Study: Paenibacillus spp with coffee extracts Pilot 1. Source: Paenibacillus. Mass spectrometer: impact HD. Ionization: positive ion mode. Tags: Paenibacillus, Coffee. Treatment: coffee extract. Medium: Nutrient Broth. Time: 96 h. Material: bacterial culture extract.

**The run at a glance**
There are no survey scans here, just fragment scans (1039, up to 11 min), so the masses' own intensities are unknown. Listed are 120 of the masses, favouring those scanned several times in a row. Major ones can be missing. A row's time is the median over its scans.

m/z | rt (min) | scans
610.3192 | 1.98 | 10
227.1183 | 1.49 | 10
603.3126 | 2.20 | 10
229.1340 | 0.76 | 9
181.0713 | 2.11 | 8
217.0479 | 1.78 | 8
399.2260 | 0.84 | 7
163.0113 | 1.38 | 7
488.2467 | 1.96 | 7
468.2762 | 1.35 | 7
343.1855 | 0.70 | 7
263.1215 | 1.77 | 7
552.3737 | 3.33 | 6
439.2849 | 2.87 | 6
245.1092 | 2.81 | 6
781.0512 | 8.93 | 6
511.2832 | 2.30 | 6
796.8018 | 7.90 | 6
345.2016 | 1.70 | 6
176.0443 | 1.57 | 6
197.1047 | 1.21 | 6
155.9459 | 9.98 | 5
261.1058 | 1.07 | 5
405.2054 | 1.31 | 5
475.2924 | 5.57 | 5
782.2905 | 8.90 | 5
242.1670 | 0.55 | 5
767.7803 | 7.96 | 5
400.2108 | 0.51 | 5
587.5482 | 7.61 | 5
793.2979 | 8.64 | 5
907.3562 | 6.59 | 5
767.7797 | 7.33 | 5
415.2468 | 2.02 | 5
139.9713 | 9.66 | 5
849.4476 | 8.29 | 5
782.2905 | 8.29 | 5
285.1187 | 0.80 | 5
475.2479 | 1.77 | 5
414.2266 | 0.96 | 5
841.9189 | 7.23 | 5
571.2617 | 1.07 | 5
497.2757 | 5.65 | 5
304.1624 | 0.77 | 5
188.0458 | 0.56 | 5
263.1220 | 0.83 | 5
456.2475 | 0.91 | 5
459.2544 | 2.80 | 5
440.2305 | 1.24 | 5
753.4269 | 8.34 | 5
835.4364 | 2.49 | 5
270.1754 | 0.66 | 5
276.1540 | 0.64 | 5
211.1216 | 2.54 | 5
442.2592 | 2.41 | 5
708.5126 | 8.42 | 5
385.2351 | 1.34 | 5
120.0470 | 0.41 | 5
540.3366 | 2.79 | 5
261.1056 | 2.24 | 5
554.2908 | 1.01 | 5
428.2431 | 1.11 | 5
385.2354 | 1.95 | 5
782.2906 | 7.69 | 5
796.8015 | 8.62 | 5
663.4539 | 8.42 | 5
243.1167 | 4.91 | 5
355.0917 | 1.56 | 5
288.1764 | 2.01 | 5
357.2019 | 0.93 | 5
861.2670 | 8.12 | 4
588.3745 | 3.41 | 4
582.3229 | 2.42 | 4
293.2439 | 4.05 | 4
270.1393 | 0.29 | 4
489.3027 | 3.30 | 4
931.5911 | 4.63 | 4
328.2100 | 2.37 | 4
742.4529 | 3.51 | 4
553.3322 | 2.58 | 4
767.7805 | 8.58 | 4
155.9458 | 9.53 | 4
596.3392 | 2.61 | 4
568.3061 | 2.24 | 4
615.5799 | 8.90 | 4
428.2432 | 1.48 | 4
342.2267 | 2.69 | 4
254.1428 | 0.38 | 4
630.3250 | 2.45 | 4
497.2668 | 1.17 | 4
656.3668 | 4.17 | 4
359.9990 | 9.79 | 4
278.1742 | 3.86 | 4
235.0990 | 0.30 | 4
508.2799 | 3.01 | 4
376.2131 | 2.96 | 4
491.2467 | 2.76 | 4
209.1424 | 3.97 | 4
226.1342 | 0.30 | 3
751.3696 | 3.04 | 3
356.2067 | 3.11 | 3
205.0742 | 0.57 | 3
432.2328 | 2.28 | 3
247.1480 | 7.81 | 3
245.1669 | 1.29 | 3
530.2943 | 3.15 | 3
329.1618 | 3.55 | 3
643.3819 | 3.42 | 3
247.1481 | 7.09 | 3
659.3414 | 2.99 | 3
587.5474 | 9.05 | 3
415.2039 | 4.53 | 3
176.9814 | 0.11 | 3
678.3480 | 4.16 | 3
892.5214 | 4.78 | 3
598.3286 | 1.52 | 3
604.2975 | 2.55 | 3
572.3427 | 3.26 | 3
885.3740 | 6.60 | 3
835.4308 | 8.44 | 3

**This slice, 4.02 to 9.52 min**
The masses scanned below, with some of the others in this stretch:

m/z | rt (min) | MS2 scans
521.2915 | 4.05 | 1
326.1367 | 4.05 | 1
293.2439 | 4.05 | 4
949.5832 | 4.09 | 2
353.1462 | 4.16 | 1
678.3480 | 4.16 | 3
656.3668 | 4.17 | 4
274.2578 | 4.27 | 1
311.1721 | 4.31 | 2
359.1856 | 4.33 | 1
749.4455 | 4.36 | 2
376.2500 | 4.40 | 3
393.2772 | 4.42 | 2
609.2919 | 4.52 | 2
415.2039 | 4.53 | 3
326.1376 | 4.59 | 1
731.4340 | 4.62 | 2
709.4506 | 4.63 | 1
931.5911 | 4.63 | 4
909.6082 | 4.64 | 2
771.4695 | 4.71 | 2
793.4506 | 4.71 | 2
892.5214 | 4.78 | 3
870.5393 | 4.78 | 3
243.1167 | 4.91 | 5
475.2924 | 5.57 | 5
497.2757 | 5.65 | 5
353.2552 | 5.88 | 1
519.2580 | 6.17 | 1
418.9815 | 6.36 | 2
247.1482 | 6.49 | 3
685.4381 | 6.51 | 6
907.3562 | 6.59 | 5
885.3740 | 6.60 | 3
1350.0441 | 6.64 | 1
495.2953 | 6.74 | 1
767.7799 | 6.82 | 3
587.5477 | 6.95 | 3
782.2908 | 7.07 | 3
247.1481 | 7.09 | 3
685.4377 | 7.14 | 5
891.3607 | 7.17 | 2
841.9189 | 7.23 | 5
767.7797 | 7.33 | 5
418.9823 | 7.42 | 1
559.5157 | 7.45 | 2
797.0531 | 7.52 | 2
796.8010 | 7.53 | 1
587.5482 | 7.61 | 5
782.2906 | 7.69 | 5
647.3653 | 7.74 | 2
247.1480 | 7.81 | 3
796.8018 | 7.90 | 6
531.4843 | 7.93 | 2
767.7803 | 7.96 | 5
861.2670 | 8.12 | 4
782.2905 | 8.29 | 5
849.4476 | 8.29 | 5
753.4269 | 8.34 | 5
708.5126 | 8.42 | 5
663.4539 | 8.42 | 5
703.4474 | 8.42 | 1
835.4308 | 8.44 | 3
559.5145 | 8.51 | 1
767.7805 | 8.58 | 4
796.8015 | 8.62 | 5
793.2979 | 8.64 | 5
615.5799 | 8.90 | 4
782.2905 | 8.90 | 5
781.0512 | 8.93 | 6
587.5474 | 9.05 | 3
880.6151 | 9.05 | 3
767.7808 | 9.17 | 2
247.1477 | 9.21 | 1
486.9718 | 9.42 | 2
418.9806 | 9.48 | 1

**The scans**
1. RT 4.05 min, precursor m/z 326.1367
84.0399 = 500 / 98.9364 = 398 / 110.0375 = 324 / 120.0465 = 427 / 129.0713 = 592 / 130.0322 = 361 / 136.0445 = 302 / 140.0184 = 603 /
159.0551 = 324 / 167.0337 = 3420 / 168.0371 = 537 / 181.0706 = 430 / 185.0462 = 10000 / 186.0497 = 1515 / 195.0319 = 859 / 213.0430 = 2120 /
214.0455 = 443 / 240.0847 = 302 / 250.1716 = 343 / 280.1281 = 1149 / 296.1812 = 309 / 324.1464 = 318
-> Formula candidates: C14H20N3O6+, score 0.33.

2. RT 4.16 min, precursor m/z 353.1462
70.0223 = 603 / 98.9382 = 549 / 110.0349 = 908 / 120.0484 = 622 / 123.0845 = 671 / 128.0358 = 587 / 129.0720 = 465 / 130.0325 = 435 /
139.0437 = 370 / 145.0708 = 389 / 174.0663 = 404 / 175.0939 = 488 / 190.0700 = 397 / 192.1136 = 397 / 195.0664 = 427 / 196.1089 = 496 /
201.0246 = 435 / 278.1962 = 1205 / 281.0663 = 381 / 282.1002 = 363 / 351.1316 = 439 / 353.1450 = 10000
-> Small ions: 110.0349 C4H4N3O+.

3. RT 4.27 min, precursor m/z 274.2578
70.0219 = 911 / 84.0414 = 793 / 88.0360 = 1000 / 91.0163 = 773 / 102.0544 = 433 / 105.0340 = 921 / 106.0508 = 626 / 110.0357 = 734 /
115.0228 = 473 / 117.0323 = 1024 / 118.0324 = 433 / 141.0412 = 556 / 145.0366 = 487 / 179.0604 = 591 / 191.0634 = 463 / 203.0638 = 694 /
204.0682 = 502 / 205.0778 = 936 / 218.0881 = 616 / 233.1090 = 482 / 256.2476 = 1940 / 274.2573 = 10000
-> Mass differences fit H2O to 256.2476.

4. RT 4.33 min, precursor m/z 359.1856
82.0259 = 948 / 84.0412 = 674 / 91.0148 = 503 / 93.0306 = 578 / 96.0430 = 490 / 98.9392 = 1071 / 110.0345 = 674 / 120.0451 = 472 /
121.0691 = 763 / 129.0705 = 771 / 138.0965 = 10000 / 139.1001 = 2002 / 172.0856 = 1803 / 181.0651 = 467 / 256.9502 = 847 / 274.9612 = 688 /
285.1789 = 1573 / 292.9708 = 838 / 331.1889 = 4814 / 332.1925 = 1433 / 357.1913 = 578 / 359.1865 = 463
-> Mass differences fit CO to 331.1889. Small ions: 110.0345 C4H4N3O+.

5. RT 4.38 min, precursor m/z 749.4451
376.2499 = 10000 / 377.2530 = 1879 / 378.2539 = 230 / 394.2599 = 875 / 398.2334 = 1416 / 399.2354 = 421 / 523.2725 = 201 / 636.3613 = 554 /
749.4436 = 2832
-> Formula candidates: C36H65N2O14+, score 0.09.

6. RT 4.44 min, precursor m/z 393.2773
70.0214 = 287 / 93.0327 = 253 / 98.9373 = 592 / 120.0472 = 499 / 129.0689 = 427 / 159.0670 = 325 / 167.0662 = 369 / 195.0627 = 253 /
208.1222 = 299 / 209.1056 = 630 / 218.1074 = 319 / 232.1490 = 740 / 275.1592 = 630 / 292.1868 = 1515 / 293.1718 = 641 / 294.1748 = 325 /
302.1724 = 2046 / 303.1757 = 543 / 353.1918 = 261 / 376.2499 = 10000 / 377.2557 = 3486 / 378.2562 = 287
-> Formula candidates: C22H37N2O4+, score 0.29. Mass differences fit NH3 to 376.2499.

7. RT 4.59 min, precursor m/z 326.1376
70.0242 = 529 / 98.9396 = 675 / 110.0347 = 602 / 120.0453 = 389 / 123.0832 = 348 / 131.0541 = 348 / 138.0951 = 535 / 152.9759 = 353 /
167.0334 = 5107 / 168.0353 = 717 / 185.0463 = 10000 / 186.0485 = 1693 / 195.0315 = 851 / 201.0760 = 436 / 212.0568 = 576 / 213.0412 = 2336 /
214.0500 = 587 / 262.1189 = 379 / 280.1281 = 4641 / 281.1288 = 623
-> Tentative composition C19H20NO4+. A better scan would help confirm this.
Peak assignments:
167.0334: C8H7O4+
185.0463: C11H7NO2+•
213.0412: C12H7NO3+•
214.0500: C12H8NO3+

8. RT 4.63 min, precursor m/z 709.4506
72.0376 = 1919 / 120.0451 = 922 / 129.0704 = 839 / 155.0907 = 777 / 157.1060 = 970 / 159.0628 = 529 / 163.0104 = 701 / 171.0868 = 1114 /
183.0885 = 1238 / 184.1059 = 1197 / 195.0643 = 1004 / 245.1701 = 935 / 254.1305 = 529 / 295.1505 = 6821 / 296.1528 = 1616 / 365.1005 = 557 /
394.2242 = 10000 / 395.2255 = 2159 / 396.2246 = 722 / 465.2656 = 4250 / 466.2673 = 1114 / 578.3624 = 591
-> Small ions: 171.0868 C6H11N4O2+.

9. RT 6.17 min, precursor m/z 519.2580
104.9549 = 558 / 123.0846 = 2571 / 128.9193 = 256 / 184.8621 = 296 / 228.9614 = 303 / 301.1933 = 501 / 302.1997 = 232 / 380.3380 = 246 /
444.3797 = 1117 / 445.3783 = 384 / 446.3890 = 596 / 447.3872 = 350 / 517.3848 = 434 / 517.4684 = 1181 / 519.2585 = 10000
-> Tentative composition C27H34F3N4O3+. A better scan would help confirm this.

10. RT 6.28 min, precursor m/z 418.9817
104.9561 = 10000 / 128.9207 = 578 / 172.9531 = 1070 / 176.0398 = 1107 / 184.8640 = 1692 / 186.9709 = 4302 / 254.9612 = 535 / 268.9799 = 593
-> Reads as inorganic or metal-containing ion.

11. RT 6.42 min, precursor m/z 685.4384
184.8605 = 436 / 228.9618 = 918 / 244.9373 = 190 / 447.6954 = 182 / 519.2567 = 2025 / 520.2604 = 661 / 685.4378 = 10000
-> Tentative composition C42H63NaO4P+. This ion alone may not settle the call.

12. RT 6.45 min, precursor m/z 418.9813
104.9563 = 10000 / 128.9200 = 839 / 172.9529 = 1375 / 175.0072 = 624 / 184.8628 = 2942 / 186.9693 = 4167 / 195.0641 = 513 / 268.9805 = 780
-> Reads as inorganic or metal-containing ion.

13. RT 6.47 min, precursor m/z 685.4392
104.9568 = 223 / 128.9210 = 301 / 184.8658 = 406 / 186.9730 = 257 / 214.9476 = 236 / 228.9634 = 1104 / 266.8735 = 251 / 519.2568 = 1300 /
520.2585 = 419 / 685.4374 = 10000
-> Tentative composition C42H63NaO4P+. This ion alone may not settle the call.

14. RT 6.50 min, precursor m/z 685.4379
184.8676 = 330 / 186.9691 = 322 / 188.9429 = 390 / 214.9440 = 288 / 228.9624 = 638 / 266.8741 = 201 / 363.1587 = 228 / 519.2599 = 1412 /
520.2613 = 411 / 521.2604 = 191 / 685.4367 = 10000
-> Tentative composition C42H63NaO4P+. This ion alone may not settle the call.

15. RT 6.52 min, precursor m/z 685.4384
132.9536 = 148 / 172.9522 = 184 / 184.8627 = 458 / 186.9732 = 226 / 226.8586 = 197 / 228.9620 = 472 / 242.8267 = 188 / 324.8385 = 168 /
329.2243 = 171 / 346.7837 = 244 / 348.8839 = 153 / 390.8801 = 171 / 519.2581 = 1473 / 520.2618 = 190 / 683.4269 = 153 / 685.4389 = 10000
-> Tentative composition C42H63NaO4P+. This ion alone may not settle the call.

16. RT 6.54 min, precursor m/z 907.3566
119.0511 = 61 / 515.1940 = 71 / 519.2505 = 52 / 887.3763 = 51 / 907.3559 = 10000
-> Tentative composition C42H60NaO20+. A better scan would help confirm this.

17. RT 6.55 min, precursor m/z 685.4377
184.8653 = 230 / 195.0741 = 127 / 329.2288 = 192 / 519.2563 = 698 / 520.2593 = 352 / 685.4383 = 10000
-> Tentative composition C42H63NaO4P+. This ion alone may not settle the call.

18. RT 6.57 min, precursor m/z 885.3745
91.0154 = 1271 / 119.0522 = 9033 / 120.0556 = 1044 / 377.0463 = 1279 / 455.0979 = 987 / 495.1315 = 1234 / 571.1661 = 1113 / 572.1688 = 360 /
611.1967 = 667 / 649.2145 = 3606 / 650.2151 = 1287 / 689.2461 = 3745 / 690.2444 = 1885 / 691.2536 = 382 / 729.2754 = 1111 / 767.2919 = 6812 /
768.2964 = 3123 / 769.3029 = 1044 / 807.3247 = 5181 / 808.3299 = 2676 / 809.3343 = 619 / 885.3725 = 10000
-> Tentative composition C42H61O20+. This ion alone may not settle the call.

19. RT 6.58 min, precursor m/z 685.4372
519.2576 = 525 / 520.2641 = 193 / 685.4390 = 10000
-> Tentative composition C42H63NaO4P+. This ion alone may not settle the call.

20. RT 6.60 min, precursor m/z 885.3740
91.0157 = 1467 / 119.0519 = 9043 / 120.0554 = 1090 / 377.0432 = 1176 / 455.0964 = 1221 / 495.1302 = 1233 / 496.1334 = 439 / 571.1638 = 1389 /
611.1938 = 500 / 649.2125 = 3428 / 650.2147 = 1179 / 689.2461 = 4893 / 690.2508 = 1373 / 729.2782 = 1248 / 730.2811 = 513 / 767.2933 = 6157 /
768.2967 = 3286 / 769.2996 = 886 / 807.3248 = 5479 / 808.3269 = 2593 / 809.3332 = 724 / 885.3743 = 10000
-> Tentative composition C42H61O20+. This ion alone may not settle the call.
Peak assignments:
455.0964: C23H19O10+
571.1638: C25H31O15+
649.2125: C31H37O15+
729.2782: C30H49O20+
768.2967: C40H48O15+•
807.3248: C36H55O20+ loss of C6H6
885.3743: C42H61O20+ precursor

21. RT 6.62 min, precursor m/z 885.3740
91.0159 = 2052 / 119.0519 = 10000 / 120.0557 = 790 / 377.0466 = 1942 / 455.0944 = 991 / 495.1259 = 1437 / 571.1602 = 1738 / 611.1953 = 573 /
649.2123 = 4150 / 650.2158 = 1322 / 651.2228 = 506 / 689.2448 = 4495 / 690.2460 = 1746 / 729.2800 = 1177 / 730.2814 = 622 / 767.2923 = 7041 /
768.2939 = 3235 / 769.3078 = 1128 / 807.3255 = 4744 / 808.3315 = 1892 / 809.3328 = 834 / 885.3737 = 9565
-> Tentative composition C42H61O20+. This ion alone may not settle the call.

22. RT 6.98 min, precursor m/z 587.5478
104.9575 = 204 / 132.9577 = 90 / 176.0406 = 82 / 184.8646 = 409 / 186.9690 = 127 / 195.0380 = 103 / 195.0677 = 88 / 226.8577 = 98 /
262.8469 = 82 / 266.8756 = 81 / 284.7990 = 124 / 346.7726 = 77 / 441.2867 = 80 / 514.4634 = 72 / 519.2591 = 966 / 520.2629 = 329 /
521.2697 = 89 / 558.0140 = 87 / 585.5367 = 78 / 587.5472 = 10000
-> Reads as inorganic or metal-containing ion. A better scan would help confirm this.

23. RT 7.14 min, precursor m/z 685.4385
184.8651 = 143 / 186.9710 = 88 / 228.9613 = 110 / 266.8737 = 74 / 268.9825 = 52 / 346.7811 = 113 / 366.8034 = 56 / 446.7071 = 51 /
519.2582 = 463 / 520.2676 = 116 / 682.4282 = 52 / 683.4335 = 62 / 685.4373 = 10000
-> Ion formula C42H63NaO4P+; adduct and structure open. This ion alone may not settle the call.

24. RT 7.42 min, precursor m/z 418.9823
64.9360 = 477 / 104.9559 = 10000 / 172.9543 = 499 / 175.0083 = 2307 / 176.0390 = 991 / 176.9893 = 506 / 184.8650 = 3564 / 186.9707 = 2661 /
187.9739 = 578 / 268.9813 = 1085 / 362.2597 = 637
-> Reads as inorganic or metal-containing ion.

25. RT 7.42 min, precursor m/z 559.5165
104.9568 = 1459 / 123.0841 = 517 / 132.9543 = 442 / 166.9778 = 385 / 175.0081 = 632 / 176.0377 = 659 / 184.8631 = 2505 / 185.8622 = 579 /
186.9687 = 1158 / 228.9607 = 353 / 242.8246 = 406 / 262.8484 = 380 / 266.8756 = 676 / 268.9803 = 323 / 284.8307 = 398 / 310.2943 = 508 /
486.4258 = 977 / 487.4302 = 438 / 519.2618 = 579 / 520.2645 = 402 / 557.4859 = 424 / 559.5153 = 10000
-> Reads as inorganic or metal-containing ion. A better scan would help confirm this.

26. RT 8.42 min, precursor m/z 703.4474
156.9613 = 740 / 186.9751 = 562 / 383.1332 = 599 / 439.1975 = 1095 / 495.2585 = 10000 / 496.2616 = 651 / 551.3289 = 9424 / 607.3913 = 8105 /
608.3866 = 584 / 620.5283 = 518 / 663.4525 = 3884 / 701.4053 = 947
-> Tentative composition C42H65NaO5P+.

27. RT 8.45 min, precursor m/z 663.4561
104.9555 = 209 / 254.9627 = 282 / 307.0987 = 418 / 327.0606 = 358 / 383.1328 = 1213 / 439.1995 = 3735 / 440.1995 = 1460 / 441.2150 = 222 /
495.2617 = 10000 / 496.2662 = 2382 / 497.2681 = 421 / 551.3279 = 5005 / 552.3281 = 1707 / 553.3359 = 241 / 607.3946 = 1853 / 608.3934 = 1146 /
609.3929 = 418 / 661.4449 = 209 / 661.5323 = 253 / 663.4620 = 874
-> Tentative composition C42H64O4P+. This spectrum alone may not be enough to confirm it.

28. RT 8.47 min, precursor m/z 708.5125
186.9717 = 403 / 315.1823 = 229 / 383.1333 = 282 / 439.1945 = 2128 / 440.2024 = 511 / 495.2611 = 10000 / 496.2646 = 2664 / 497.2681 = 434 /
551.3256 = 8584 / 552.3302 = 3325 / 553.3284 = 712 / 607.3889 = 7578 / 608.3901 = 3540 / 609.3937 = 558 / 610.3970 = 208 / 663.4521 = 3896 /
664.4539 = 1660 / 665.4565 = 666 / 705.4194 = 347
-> Formula candidates: C37H76NO7P2+, score 0.18. Mass differences fit C2H7N to 663.4521.

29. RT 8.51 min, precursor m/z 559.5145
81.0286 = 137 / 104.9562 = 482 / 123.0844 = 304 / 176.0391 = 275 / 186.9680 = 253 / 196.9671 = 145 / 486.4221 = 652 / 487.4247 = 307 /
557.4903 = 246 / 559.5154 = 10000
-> Reads as inorganic or metal-containing ion. A better scan would help confirm this.

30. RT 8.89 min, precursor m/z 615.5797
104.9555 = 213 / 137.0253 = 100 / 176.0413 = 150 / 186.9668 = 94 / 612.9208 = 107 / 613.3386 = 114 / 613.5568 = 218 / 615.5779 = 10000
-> Reads as inorganic or metal-containing ion. A better scan would help confirm this.

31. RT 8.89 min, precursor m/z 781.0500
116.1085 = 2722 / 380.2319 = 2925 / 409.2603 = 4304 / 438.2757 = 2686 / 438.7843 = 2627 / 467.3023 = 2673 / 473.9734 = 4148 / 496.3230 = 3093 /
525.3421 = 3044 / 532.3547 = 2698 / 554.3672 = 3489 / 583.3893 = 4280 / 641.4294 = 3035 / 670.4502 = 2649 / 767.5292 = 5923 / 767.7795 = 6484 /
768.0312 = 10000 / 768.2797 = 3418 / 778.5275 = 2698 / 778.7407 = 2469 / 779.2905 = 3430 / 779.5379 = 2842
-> Tentative composition C34H21O22+. A better scan would help confirm this. Some main peaks are unassigned, so the spectrum may be mixed.

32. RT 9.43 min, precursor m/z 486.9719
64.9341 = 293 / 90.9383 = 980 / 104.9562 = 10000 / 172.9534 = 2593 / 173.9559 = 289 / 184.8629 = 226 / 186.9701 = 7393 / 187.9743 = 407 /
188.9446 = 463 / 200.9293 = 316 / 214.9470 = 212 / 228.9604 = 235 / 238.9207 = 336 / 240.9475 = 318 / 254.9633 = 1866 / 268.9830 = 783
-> Reads as inorganic or metal-containing ion.

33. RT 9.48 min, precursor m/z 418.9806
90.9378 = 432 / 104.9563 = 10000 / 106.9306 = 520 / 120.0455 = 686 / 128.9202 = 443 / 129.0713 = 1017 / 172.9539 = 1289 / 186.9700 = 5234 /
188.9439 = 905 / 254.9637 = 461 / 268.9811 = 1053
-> Reads as inorganic or metal-containing ion.

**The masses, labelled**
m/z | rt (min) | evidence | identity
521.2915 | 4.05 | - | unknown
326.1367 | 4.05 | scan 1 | unknown
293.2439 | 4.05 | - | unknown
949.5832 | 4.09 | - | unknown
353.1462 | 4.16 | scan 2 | unknown
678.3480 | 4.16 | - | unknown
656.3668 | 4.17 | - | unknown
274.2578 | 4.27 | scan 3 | unknown
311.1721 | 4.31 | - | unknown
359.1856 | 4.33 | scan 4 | unknown
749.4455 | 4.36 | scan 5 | unknown
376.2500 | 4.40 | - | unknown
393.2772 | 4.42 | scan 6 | unknown
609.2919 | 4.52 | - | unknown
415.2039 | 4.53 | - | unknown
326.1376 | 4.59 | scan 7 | tentatively C19H20NO4+
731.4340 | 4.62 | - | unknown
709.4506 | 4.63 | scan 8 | unknown
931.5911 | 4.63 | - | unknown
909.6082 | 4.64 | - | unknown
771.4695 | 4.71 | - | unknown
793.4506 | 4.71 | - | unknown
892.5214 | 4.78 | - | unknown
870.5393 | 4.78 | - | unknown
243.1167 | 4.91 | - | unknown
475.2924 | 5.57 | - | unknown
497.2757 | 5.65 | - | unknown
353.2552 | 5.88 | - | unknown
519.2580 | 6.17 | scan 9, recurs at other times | tentatively C27H34F3N4O3+ (perhaps background, or a peak's tail)
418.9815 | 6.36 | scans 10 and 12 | probably an inorganic or metal-containing ion
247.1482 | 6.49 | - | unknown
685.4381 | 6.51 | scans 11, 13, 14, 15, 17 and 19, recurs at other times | tentatively C42H63NaO4P+ (perhaps background, or a peak's tail)
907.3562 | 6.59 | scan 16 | tentatively C42H60NaO20+
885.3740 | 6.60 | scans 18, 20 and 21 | tentatively C42H61O20+
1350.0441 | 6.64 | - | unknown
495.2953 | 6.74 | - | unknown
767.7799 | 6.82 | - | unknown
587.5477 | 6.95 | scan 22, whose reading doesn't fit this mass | unknown
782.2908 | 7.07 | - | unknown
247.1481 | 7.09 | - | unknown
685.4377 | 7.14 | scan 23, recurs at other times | probably C42H63NaO4P+ (perhaps background, or a peak's tail)
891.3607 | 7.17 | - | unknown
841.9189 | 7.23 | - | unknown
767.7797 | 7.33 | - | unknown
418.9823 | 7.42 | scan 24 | probably an inorganic or metal-containing ion
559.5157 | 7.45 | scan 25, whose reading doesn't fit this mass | unknown
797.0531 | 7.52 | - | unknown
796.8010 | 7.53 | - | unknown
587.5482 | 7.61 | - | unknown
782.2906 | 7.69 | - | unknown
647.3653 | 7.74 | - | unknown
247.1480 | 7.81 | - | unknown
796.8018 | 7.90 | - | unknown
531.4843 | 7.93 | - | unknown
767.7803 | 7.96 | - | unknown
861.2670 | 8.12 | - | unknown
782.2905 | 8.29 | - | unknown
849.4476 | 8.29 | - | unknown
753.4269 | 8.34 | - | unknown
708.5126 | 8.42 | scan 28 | unknown
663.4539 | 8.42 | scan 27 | tentatively C42H64O4P+
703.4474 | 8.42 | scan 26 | tentatively C42H65NaO5P+
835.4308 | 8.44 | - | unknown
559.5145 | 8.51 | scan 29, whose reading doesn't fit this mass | unknown
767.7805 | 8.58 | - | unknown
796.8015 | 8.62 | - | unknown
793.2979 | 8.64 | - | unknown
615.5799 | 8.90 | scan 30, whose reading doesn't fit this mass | unknown
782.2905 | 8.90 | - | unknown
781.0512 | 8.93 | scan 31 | tentatively C34H21O22+ (the spectrum may be mixed)
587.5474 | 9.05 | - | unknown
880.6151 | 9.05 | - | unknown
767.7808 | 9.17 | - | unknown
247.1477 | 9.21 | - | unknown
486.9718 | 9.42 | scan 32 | probably an inorganic or metal-containing ion
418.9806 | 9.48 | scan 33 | probably an inorganic or metal-containing ion